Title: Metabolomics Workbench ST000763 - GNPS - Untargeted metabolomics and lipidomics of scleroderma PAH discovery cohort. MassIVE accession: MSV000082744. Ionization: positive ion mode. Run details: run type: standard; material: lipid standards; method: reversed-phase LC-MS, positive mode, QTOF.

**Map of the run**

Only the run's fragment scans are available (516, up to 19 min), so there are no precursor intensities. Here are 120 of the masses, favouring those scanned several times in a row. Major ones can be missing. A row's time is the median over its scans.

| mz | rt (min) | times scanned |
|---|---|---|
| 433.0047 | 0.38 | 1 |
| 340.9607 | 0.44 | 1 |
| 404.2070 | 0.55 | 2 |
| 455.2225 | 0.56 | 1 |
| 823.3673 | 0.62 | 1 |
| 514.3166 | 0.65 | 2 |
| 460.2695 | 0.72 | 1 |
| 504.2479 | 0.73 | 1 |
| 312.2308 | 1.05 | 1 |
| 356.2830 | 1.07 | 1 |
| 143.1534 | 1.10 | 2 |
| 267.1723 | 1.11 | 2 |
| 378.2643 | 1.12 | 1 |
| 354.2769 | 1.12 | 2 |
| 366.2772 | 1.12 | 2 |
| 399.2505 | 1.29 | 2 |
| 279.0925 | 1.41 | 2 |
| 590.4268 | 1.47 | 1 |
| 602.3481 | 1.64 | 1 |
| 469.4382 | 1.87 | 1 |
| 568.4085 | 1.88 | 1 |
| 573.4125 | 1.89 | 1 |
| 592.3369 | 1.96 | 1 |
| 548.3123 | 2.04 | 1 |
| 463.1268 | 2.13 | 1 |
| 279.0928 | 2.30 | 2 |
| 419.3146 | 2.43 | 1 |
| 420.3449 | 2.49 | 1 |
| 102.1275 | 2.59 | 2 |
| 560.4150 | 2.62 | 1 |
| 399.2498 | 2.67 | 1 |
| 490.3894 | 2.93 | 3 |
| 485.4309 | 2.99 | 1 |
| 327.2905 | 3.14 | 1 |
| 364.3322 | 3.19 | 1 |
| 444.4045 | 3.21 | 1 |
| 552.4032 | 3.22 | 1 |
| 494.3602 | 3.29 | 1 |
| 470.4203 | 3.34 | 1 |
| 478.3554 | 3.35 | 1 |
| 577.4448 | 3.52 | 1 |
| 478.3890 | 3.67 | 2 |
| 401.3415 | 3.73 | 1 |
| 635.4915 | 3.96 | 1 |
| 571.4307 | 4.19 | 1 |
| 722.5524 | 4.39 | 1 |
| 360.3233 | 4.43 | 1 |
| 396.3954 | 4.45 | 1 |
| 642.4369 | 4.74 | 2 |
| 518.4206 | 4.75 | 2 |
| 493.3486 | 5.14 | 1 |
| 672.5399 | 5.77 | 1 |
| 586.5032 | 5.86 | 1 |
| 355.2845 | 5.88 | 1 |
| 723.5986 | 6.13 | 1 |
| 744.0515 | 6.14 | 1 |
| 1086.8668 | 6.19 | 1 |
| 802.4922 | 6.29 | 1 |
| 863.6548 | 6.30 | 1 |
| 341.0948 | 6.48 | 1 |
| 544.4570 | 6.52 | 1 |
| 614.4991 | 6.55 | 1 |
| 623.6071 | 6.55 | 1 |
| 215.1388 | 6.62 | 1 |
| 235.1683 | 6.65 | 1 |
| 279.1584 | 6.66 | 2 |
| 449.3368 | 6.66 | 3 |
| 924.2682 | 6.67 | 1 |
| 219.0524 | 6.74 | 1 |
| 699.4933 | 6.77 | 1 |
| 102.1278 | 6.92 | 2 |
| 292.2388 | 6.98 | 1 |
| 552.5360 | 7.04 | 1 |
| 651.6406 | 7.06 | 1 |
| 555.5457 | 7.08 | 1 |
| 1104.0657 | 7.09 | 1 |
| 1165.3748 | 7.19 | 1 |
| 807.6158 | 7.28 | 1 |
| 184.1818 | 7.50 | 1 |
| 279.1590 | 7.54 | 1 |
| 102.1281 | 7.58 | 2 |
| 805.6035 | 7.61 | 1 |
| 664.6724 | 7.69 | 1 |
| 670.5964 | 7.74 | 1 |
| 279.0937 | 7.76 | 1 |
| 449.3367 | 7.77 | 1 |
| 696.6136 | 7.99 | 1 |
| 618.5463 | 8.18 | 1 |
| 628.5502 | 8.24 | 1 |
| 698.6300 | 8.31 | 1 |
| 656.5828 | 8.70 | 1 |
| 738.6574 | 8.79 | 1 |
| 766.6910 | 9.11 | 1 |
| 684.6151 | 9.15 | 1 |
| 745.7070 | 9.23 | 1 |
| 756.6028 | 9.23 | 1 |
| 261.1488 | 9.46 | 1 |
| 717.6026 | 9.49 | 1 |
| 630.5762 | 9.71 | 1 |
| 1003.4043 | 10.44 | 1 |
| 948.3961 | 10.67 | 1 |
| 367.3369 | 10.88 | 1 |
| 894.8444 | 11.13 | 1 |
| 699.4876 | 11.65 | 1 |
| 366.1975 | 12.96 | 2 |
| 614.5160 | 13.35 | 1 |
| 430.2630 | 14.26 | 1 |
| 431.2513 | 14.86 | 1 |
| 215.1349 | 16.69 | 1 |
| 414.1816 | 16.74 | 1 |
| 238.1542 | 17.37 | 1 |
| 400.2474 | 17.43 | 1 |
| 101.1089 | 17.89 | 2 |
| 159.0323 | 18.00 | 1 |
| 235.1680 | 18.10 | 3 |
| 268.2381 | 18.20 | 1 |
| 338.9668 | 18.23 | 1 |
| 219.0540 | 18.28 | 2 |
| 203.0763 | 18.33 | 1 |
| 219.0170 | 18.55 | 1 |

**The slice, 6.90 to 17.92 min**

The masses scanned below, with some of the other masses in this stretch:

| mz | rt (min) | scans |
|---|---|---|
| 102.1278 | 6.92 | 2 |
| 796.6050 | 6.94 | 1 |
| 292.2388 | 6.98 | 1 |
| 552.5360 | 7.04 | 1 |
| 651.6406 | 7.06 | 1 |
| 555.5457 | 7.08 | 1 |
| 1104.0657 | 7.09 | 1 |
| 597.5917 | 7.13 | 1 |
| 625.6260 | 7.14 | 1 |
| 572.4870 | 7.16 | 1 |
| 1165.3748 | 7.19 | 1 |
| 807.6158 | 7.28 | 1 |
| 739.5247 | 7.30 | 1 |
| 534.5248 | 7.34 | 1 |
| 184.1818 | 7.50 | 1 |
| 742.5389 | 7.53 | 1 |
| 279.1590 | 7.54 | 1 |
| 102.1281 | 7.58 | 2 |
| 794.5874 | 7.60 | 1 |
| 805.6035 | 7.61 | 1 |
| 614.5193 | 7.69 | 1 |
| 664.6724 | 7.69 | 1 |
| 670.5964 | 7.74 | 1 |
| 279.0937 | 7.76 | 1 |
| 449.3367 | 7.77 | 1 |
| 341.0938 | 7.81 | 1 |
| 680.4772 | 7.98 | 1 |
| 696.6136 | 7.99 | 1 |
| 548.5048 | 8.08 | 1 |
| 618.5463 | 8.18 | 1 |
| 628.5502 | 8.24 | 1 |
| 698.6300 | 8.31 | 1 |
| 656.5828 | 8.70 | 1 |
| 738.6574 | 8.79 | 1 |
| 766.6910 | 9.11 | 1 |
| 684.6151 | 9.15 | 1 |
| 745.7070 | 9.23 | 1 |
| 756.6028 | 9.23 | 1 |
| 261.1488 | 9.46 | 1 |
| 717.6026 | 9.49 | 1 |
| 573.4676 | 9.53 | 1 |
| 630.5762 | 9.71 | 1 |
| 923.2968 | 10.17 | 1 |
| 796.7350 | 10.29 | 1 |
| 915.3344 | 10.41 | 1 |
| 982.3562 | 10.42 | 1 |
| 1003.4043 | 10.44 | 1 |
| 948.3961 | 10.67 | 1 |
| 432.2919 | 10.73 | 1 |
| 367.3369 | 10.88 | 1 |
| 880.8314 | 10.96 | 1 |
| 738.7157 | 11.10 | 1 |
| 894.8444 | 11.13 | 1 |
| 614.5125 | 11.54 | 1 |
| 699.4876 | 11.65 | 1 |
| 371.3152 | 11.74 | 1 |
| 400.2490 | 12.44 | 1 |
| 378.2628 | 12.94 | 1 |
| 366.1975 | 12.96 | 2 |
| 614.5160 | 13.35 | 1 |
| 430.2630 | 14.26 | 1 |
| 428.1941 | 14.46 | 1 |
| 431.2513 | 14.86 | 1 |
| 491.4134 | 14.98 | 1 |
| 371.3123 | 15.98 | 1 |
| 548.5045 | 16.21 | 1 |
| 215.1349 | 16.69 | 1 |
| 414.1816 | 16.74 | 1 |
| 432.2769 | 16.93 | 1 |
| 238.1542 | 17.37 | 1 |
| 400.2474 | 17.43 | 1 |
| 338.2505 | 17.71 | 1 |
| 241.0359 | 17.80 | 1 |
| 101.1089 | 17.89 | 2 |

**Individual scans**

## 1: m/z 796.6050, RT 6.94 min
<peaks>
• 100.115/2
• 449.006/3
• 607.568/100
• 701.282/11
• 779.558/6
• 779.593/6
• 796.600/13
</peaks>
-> Fragments are those of a phosphatidylglycerol (or its isomer BMP). Mass fits PG 36:0, C42H83O10P, as [M+NH4]+. Only the total of carbons and double bonds is known.
Peak assignments:
607.568 = C39H75O4+
796.600 = precursor

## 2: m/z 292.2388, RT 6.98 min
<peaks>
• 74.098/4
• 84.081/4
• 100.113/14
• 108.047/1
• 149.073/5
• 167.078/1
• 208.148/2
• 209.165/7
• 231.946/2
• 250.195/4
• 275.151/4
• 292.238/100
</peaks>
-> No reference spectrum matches. Formula: undetermined. Low-mass fragments fit 100.113 C6H14N+, 84.081 C5H10N+, 74.098 C4H12N+.

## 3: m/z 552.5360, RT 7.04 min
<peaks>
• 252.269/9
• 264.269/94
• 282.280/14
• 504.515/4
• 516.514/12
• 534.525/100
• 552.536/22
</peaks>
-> [M+H]+ of Cer 18:1;O2/17:0, C35H69NO3 (rule-based lipid annotation).
Peak assignments:
252.269 = C17H34N+
264.269 = C18H34N+
282.280 = C18H36NO+
516.514 = C35H66NO+ (2 H2O lost)
534.525 = C35H68NO2+ (H2O lost)
552.536 = precursor

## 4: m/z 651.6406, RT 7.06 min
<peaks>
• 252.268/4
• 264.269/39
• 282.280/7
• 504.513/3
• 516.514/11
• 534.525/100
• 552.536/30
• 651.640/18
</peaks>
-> Lipid Cer 41:2;O2 (C41H79NO3, [M+NH4]+); chains and positions are not fixed.
Peak assignments:
252.268 = C17H34N+
264.269 = C18H34N+
282.280 = C18H36NO+
534.525 = C35H68NO2+
552.536 = C35H70NO3+ (C6H13N lost)
651.640 = precursor

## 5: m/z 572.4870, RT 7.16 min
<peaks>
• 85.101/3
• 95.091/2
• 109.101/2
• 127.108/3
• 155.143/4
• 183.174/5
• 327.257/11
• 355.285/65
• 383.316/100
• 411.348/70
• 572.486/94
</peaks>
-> Lipid: TG 30:0 (C33H62O6, [M+NH4]+).
Peak assignments:
155.143 = C10H19O+
183.174 = C12H23O+
355.285 = C21H39O4+
383.316 = C23H43O4+
411.348 = C25H47O4+
572.486 = precursor

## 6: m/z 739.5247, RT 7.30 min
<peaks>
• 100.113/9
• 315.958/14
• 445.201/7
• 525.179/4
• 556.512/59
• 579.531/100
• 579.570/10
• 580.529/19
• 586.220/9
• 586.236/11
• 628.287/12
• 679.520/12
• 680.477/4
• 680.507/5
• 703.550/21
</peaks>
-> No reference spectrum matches. Formula: undetermined. Mass differences fit HCl to 703.550. Low-mass fragments fit 100.113 C6H14N+.

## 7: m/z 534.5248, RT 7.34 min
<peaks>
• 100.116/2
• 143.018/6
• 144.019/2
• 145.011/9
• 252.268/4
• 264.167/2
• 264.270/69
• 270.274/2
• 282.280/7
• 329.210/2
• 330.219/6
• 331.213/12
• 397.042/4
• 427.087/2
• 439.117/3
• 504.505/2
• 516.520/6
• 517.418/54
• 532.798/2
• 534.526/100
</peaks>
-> Cer 18:1;O2/17:0, C35H69NO3, [M+H-H2O]+; ceramide by its class-specific fragments.
Peak assignments:
252.268 = C17H34N+
264.270 = C18H34N+
282.280 = C18H36NO+
534.526 = precursor

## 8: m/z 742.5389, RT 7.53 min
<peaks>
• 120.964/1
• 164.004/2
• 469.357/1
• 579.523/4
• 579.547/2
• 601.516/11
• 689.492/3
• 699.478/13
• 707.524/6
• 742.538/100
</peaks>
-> A weak lead: PE 34:0, C39H78NO8P, [M+Na]+. Another ion of the same compound would help confirm this.
Peak assignments:
601.516 = C37H70NaO4+
742.538 = precursor

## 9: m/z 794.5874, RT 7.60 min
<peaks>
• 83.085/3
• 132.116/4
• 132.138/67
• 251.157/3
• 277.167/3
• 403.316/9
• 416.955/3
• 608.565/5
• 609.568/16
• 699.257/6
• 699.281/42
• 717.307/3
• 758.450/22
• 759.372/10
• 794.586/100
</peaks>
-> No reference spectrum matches. Formula: undetermined. Low-mass fragments fit 132.138 C7H18NO+, 83.085 C6H11+.

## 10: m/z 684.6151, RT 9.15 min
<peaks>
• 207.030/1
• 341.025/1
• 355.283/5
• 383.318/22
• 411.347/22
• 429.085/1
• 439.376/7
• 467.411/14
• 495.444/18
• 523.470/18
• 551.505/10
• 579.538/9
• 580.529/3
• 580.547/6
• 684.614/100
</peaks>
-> Composition C41H82NO6+; not identified further.
Peak assignments:
355.283 = C21H39O4+
383.318 = C23H43O4+
411.347 = C25H47O4+
439.376 = C27H51O4+
467.411 = C29H55O4+
495.444 = C31H59O4+
523.470 = C33H63O4+
551.505 = C35H67O4+
579.538 = C37H71O4+
580.529 = C36H70NO4+
580.547 = C40H70NO+
684.614 = precursor

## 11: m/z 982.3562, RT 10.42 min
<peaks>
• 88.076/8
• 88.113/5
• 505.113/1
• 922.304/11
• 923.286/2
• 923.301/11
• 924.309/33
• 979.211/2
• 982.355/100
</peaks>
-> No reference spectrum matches. Formula: undetermined. Low-mass fragments fit 88.113 C5H14N+, 88.076 C4H10NO+.

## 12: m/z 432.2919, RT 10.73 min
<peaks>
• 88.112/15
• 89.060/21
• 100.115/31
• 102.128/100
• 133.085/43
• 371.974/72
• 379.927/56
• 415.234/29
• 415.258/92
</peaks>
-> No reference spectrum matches. Formula: undetermined. Low-mass fragments fit 102.128 C6H16N+, 89.060 C4H9O2+, 88.112 C5H14N+.

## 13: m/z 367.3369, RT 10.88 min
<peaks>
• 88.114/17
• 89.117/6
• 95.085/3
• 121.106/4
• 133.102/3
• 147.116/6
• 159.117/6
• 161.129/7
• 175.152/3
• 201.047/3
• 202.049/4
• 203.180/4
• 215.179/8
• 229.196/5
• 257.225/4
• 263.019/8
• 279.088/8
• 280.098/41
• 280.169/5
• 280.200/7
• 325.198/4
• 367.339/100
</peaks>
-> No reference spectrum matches. Formula: undetermined. Low-mass fragments fit 159.117 C12H15+, 133.102 C10H13+.

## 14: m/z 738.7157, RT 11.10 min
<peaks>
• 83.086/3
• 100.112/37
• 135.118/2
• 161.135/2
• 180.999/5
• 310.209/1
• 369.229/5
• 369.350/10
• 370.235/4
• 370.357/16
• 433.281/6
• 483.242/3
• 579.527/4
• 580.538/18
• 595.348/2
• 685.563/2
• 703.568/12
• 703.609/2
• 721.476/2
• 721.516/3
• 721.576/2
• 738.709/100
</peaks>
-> Ion formula probably C50H92NO2+. A better scan would help confirm this.

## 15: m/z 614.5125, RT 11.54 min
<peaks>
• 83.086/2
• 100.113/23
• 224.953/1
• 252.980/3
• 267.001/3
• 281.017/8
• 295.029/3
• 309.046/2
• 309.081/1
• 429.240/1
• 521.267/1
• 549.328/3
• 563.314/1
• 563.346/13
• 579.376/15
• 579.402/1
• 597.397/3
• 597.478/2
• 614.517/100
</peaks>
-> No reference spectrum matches. Formula: undetermined. Low-mass fragments fit 100.113 C6H14N+, 83.086 C6H11+.

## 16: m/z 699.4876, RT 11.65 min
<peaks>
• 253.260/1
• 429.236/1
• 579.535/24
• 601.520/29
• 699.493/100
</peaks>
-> C37H73NaO8P+; most likely C37H73O8P as [M+Na]+. No structure assigned.
Peak assignments:
579.535 = C35H72NaO4+
601.520 = C37H70NaO4+ (H3PO4 lost)
699.493 = precursor

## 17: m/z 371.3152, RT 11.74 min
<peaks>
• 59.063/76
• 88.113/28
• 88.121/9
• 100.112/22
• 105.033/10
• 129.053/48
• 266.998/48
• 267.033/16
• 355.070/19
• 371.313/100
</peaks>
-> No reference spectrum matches. Formula: undetermined. Low-mass fragments fit 100.112 C6H14N+, 88.113 C5H14N+.

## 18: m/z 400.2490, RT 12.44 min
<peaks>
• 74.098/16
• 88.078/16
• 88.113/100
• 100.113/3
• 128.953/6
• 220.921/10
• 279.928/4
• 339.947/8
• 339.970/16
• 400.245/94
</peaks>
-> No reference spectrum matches. Candidate ion formulas, none certain: C24H34NO4+ 0.12. Low-mass fragments fit 88.113 C5H14N+.

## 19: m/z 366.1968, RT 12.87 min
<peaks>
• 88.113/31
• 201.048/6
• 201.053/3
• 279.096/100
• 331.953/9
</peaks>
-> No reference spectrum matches. Candidate ion formulas, none certain: C24H29ClN+ 0.09. Low-mass fragments fit 88.113 C5H14N+.

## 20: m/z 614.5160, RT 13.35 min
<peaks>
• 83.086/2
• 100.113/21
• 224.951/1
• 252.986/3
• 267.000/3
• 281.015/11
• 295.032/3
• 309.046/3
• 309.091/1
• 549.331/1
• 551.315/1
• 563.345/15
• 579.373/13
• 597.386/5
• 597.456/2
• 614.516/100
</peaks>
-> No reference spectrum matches. Formula: undetermined. Low-mass fragments fit 100.113 C6H14N+, 83.086 C6H11+.

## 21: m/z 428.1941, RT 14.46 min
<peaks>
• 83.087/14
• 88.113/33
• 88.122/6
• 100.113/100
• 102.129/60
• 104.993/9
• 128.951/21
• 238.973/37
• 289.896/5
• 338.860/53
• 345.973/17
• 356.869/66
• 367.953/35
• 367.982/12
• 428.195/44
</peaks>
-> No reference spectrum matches. Formula: undetermined. Low-mass fragments fit 102.129 C6H16N+, 100.113 C6H14N+, 88.113 C5H14N+, 83.087 C6H11+.

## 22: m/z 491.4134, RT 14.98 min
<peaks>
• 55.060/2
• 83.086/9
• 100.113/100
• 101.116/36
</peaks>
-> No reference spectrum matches. Formula: undetermined. Low-mass fragments fit 100.113 C6H14N+, 83.086 C6H11+.

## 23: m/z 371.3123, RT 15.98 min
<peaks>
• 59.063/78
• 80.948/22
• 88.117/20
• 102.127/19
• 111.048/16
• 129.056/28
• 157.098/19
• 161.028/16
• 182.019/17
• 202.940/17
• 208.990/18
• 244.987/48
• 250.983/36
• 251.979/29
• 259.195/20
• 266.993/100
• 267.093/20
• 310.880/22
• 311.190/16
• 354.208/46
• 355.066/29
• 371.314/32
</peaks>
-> Composition C22H43O4+; not identified further. A better scan would help confirm this.

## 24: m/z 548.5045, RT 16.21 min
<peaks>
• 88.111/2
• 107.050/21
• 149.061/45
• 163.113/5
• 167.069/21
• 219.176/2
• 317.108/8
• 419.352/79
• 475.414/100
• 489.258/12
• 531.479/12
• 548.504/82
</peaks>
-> [M+NH4]+ of C35H62O3; probably Irganox 1076, CCCCCCCCCCCCCCCCCCOC(=O)CCc1cc(C(C)(C)C)c(O)c(C(C)(C)C)c1 or a near isomer.
Peak assignments:
107.050 = C7H7O+
149.061 = C9H9O2+
163.113 = C11H15O+
419.352 = C27H47O3+
475.414 = C31H55O3+ (C4H11N lost)
531.479 = C35H63O3+ (NH3 lost)
548.504 = precursor
Ranked candidates for C35H62O3 [M+NH4]+:
Irganox 1076, CCCCCCCCCCCCCCCCCCOC(=O)CCc1cc(C(C)(C)C)c(O)c(C(C)(C)C)c1 (45%)
octadecyl 3-(2,3-ditert-butyl-4-hydroxyphenyl)propanoate, CCCCCCCCCCCCCCCCCCOC(=O)CCc1ccc(O)c(C(C)(C)C)c1C(C)(C)C (3%)
something else (52%)

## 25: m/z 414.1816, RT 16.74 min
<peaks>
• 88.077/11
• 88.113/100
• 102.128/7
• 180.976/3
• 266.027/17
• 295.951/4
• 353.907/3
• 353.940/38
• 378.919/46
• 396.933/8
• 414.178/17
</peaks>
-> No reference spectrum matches. Formula: undetermined. Low-mass fragments fit 102.128 C6H16N+, 88.077 C4H10NO+.

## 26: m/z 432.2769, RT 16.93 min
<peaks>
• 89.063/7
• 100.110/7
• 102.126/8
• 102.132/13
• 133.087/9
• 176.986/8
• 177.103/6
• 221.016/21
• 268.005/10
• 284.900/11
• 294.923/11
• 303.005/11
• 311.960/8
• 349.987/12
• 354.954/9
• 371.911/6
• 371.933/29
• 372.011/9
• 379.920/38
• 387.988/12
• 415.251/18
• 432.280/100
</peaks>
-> Ion formula probably C18H42NO10+. This spectrum alone may not be enough to confirm it.

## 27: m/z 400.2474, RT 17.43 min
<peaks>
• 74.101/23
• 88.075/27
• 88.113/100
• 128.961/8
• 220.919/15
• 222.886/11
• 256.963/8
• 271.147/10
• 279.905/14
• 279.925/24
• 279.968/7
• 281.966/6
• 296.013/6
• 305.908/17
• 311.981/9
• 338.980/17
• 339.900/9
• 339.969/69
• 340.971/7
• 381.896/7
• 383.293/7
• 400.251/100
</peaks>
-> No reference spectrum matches. Formula: undetermined. Low-mass fragments fit 88.113 C5H14N+, 88.075 C4H10NO+.

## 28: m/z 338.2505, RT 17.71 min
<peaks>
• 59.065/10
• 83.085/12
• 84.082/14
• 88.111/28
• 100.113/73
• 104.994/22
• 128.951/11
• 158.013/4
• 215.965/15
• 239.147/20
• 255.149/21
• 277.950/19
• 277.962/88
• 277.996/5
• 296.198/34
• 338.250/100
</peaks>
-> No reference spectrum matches. Formula: undetermined. Low-mass fragments fit 100.113 C6H14N+, 83.085 C6H11+.

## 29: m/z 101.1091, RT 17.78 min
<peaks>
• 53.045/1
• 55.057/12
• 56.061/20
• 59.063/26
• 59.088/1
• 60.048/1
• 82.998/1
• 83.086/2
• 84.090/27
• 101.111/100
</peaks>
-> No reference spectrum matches. Formula: undetermined. Mass differences fit C3H6 to 59.063.

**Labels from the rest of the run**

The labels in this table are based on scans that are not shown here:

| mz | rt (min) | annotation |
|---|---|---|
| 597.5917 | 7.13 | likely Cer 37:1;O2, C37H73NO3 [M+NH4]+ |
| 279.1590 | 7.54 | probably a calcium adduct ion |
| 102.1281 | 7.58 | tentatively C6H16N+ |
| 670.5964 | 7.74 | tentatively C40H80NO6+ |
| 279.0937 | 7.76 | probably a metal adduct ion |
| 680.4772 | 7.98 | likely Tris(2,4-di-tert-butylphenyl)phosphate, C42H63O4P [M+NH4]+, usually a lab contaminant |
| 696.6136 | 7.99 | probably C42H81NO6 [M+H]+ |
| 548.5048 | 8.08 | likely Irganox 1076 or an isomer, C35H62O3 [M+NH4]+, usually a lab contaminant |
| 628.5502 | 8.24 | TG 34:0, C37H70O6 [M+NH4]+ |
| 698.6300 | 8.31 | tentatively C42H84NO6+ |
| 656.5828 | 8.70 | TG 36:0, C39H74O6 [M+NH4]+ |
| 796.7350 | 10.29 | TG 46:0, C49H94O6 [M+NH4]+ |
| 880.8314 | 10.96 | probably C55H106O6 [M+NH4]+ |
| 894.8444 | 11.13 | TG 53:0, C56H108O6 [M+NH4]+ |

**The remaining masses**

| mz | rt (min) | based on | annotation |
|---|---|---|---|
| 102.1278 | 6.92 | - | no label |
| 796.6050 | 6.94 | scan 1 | PG 36:0 or its isomer BMP, C42H83O10P [M+NH4]+ |
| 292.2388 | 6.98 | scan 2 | no label |
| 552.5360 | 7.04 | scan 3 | Cer 18:1;O2/17:0, C35H69NO3 [M+H]+ |
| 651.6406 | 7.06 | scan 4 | Cer 41:2;O2, C41H79NO3 [M+NH4]+ |
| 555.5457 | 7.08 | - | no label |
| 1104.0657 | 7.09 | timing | probably [2M+H]+ of the molecule that gives 552.5360 (Cer 18:1;O2/17:0) |
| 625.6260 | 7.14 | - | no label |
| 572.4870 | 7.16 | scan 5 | TG 30:0, C33H62O6 [M+NH4]+ |
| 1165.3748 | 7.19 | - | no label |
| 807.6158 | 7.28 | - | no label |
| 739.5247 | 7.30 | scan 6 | no label |
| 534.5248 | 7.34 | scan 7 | Cer 18:1;O2/17:0, C35H69NO3 [M+H-H2O]+ |
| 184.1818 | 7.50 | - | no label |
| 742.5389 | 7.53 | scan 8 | tentatively PE 34:0, C39H78NO8P [M+Na]+ |
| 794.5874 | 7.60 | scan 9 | no label |
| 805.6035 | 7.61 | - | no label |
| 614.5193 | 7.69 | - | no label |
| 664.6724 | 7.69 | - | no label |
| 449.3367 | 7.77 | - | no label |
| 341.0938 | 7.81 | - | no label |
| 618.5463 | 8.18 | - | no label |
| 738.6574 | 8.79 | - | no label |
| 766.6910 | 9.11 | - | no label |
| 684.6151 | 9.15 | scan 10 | C41H82NO6+ |
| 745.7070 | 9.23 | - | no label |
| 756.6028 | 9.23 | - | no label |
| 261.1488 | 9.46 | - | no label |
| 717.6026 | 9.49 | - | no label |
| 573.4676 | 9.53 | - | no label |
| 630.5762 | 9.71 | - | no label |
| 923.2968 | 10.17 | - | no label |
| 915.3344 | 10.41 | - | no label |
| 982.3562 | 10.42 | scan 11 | no label |
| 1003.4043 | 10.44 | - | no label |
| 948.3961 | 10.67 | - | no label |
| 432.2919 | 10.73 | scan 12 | no label |
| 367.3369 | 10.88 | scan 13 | no label |
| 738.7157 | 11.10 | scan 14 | tentatively C50H92NO2+ |
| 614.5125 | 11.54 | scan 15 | no label |
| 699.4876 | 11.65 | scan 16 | probably C37H73O8P [M+Na]+ |
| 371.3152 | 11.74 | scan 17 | no label |
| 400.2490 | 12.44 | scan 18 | no label |
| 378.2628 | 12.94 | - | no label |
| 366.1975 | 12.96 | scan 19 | no label |
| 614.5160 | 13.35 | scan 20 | no label |
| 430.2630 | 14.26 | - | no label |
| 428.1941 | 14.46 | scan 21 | no label |
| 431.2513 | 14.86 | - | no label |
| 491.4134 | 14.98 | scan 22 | no label |
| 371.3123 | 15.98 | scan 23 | probably C22H43O4+ |
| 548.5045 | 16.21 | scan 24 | likely Irganox 1076 or an isomer, C35H62O3 [M+NH4]+, usually a lab contaminant |
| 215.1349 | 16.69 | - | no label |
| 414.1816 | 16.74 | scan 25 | no label |
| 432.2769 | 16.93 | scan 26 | tentatively C18H42NO10+ |
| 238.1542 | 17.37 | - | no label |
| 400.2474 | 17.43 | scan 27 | no label |
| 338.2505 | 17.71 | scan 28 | no label |
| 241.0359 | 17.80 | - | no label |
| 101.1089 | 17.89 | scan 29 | no label |

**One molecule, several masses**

- At 7.04 min, 2 masses probably come from one molecule, Cer 18:1;O2/17:0 (C35H69NO3): 552.5360 [M+H]+ and 1104.0657 [2M+H]+.